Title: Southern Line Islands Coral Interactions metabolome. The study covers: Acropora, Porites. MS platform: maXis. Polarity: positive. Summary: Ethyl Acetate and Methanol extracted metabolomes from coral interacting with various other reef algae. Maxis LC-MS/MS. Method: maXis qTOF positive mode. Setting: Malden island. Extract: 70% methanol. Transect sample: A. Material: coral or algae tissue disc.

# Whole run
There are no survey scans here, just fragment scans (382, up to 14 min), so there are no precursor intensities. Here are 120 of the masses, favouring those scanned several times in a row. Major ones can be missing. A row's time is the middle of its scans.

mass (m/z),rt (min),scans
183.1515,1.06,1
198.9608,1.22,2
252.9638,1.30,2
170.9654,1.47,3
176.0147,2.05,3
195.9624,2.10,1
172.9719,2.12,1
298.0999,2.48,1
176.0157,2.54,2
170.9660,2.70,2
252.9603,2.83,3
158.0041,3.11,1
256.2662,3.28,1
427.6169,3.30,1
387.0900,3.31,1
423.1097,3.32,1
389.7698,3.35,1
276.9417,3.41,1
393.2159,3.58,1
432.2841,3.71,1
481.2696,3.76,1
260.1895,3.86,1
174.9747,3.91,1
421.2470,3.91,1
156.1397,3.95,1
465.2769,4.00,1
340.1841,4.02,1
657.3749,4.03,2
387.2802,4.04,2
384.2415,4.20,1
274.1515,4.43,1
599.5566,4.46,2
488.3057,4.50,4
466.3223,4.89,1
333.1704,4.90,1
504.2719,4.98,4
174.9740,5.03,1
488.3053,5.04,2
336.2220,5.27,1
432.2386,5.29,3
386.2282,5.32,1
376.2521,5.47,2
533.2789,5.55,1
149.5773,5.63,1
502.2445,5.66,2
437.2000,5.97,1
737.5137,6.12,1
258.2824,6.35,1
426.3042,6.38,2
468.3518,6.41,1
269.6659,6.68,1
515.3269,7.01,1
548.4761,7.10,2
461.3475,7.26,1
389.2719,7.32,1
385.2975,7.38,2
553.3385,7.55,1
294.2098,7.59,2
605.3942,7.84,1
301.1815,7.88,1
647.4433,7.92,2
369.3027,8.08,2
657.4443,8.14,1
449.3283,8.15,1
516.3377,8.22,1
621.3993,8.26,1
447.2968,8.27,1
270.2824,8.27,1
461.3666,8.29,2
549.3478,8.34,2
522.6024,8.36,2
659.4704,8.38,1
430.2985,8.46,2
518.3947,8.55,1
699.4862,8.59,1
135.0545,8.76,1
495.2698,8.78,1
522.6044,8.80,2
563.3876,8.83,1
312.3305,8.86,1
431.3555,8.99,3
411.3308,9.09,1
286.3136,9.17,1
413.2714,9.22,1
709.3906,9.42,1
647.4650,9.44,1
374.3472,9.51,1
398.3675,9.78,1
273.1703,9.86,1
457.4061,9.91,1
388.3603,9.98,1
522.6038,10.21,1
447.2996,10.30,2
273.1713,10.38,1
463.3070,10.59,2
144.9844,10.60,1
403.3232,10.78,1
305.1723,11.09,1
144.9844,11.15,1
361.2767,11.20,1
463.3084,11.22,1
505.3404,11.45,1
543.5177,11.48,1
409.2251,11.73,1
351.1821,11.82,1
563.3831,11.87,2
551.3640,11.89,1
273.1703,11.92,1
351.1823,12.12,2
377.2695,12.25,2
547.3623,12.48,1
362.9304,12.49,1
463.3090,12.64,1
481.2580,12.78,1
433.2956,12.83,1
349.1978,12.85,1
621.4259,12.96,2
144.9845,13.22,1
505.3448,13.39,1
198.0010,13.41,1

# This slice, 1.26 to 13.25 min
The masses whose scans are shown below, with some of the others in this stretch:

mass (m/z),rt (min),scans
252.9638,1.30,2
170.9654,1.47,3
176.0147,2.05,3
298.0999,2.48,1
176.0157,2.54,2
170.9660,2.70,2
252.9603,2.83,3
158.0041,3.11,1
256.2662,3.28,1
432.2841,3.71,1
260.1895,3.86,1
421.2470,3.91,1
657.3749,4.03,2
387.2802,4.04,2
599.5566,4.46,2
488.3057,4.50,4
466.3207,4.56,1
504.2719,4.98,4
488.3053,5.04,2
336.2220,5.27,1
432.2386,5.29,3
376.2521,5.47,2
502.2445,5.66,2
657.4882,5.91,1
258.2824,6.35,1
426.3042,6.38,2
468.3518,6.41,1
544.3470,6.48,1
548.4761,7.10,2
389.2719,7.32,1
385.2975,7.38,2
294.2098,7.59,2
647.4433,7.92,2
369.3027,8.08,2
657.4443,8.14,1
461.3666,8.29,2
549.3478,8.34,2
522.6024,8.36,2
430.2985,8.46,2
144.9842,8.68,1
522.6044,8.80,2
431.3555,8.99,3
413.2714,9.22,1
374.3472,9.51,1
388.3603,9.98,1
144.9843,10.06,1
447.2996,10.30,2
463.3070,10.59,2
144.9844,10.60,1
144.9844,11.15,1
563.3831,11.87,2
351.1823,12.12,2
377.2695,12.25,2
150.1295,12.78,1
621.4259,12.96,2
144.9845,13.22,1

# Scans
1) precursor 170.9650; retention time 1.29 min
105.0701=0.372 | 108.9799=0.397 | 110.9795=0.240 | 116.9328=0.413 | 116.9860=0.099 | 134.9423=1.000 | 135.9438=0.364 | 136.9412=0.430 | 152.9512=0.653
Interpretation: Likely inorganic or metal-containing ion. This scan alone may not settle the call. (p = 0.72)

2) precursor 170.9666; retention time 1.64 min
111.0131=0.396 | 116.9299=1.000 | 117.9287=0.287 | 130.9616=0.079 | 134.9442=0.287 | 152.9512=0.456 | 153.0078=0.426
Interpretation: Likely inorganic or metal-containing ion. This scan alone may not settle the call. (p = 0.74)

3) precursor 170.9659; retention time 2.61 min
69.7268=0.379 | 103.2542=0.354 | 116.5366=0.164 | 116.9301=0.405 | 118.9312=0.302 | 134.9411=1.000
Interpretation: Likely inorganic or metal-containing ion. (p = 0.80)

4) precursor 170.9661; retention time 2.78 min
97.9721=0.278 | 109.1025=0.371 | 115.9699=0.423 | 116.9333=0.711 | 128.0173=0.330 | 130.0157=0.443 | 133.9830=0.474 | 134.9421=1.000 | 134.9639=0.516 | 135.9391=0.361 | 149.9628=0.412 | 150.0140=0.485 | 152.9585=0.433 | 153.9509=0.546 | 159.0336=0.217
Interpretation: Tentative composition C3H8BrO3+. Another ion of the same compound would help confirm this. Much of the strong signal is not assigned to this ion.

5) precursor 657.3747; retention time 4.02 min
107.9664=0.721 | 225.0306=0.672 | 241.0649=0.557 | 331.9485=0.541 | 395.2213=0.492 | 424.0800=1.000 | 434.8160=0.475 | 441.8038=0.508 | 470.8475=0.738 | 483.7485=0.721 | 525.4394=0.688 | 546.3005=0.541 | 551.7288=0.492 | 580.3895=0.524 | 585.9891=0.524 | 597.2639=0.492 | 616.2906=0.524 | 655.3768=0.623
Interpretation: Tentative composition C28H58NaO15+. Another ion of the same compound would help confirm this. Much of the strong signal is not assigned to this ion.

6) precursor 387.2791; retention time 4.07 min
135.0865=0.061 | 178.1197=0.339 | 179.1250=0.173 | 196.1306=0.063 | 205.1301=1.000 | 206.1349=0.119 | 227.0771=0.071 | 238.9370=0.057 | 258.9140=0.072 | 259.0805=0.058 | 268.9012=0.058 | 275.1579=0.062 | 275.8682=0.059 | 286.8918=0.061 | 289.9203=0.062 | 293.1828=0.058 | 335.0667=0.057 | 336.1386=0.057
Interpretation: Tentative composition C20H36N4NaO2+. This scan alone may not settle the call. (p = 0.88)

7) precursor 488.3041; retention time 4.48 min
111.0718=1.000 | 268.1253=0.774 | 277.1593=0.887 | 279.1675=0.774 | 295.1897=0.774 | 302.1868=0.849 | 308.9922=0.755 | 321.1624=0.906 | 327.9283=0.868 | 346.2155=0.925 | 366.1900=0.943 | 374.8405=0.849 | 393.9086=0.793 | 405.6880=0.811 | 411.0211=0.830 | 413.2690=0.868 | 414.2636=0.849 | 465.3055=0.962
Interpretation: Tentative composition C26H43NNaO6+. Another ion of the same compound would help confirm this. Much of the strong signal is not assigned to this ion.

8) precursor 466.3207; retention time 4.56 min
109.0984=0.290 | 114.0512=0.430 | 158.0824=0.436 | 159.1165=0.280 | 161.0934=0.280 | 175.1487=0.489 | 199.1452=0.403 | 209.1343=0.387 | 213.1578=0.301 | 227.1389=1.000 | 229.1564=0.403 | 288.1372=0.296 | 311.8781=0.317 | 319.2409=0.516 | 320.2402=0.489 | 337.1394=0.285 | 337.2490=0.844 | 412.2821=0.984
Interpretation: Tentative composition C26H44NO6+. Much of the strong signal is not assigned to this ion.

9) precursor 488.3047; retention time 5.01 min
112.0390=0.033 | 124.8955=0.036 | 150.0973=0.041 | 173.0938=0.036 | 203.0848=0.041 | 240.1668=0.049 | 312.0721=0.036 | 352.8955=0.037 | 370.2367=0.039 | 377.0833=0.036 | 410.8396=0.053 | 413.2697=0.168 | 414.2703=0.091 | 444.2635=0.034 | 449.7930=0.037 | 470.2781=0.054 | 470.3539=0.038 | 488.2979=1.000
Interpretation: Tentative composition C26H43NNaO6+. This scan alone may not settle the call.

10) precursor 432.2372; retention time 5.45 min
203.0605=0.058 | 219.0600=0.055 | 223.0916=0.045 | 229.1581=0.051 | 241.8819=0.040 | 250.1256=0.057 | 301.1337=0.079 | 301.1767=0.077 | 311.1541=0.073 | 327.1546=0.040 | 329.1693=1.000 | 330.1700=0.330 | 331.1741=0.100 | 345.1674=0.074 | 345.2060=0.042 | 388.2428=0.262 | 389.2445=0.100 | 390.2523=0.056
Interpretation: Tentative composition C22H35NNaO6+. (p = 0.57)

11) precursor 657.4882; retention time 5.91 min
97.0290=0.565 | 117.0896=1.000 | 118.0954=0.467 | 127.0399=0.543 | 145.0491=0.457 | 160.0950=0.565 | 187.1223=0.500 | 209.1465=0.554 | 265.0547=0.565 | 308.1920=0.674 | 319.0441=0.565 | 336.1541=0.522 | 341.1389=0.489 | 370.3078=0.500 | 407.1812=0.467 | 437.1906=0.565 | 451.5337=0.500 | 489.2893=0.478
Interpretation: Tentative composition C33H69O12+. The call may need more than this one scan.

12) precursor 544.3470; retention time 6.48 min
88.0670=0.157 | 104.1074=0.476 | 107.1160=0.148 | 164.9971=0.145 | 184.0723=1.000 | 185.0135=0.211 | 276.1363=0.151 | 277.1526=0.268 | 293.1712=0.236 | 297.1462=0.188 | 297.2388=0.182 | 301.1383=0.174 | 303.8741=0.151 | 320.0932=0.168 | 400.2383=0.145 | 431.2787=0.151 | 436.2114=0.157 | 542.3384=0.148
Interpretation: Tentative composition C28H51NO7P+. This scan alone may not settle the call.

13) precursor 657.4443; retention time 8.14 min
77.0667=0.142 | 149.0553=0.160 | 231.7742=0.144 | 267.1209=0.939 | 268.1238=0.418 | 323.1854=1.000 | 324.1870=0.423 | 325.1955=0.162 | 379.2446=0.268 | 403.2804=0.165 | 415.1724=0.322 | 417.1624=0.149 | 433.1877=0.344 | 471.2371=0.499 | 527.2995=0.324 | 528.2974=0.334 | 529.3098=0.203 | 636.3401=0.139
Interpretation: Tentatively CC(C)(C)c1cc(CCC(=O)OCC(CO)(CO)COC(=O)CCc2cc(C(C)(C)C)c(O)c(C(C)(C)C)c2)cc(C(C)(C)C)c1O (C39H60O8, [M+H]+). This scan alone may not settle the call. (p = 0.53).
Possible structures for C39H60O8 [M+H]+ (probability): CC(C)(C)c1cc(CCC(=O)OCC(CO)(CO)COC(=O)CCc2cc(C(C)(C)C)c(O)c(C(C)(C)C)c2)cc(C(C)(C)C)c1O, p=0.53 | CC(C)(C)c1cc(CCC(=O)OCC(C)(COC(=O)CCc2cc(C(C)(C)C)c(O)c(C(C)(C)C)c2)C(O)O)cc(C(C)(C)C)c1O, p=0.05 | not listed, p=0.42

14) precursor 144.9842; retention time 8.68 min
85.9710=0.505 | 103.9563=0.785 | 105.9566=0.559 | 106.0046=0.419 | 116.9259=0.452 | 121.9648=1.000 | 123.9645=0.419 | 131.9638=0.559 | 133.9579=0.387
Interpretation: Likely inorganic or metal-containing ion. (p = 0.80)

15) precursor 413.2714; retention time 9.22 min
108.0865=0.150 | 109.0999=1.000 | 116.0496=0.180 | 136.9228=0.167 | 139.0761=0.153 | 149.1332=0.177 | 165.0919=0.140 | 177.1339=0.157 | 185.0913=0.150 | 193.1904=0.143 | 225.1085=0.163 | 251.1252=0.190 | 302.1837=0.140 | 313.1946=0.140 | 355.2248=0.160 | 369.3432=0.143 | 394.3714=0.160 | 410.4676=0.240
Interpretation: Tentative composition C24H38NaO4+. This scan alone may not settle the call. Much of the strong signal is not assigned to this ion.

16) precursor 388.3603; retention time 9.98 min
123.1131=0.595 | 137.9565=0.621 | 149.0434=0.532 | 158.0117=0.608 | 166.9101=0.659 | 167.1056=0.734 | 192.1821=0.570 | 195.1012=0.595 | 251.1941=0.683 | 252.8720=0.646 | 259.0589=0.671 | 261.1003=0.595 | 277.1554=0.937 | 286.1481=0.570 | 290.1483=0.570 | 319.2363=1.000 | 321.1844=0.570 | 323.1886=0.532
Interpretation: Tentative composition C24H47NNaO+. Another ion of the same compound would help confirm this. Much of the strong signal is not assigned to this ion.

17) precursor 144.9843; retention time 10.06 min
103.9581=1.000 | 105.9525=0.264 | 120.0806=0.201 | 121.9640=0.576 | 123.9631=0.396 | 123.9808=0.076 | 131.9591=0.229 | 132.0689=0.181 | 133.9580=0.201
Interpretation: Likely inorganic or metal-containing ion. (p = 0.80)

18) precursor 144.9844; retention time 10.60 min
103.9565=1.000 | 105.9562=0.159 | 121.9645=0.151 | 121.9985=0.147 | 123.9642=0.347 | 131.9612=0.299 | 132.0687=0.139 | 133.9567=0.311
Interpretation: Likely inorganic or metal-containing ion. (p = 0.80)

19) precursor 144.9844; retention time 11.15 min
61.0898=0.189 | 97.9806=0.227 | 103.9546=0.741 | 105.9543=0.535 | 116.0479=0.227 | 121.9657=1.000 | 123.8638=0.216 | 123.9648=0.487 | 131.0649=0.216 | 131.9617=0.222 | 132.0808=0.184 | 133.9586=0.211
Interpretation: Likely inorganic or metal-containing ion. (p = 0.80)

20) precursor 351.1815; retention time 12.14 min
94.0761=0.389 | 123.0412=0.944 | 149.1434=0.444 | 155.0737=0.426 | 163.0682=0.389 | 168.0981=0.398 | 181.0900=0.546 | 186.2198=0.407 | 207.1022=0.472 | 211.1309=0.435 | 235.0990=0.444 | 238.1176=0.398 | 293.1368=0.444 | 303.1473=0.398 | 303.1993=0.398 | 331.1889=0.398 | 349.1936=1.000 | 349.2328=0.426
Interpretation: Tentative composition C17H28NaO6+. The call may need more than this one scan. Much of the strong signal is not assigned to this ion.

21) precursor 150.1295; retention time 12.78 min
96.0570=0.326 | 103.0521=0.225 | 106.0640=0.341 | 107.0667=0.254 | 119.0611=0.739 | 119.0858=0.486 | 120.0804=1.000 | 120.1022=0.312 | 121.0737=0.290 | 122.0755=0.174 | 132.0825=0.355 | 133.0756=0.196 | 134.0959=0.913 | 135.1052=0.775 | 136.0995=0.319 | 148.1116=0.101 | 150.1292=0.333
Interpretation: Tentative composition C10H16N+. This scan alone may not settle the call. (p = 0.66)

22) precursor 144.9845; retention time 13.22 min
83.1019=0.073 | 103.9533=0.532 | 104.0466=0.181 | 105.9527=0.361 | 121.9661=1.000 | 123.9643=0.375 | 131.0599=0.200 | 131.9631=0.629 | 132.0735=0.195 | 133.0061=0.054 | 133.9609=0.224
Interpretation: Likely inorganic or metal-containing ion. (p = 0.80)

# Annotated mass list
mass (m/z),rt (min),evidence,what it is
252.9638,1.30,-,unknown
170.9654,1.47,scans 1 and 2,probably an inorganic or metal-containing ion
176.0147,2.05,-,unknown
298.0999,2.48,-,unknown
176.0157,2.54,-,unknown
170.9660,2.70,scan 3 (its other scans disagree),probably an inorganic or metal-containing ion
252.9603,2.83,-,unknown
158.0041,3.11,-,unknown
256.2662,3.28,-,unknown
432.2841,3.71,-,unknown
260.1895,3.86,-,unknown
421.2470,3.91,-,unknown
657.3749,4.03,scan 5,tentatively C28H58NaO15+ (the spectrum may be mixed)
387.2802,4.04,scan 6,tentatively C20H36N4NaO2+
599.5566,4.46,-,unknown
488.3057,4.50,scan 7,tentatively C26H43NNaO6+ (the spectrum may be mixed)
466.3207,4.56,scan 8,tentatively C26H44NO6+ (the spectrum may be mixed)
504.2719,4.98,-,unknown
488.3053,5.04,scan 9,tentatively C26H43NNaO6+
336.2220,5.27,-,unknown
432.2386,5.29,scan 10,tentatively C22H35NNaO6+
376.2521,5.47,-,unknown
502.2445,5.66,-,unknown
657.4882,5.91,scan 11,tentatively C33H69O12+
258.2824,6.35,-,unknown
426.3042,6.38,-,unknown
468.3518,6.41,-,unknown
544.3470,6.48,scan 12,tentatively C28H51NO7P+
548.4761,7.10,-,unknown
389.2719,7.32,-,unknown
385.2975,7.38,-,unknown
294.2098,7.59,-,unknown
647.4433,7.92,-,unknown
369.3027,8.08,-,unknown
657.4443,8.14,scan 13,"tentatively CC(C)(C)c1cc(CCC(=O)OCC(CO)(CO)COC(=O)CCc2cc(C(C)(C)C)c(O)c(C(C)(C)C)c2)cc(C(C)(C)C)c1O, C39H60O8 [M+H]+, usually a lab contaminant"
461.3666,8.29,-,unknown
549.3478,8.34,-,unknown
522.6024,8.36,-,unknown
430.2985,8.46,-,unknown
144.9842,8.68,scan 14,probably an inorganic or metal-containing ion
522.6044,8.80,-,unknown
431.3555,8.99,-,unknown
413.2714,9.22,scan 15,tentatively C24H38NaO4+ (the spectrum may be mixed)
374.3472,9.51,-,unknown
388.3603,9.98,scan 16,tentatively C24H47NNaO+ (the spectrum may be mixed)
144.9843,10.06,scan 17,probably an inorganic or metal-containing ion
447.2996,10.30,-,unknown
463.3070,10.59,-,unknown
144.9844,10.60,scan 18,probably an inorganic or metal-containing ion
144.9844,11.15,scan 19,probably an inorganic or metal-containing ion
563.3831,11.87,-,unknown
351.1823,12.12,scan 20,tentatively C17H28NaO6+ (the spectrum may be mixed)
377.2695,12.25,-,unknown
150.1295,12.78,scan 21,tentatively C10H16N+
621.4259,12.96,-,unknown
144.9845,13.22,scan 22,probably an inorganic or metal-containing ion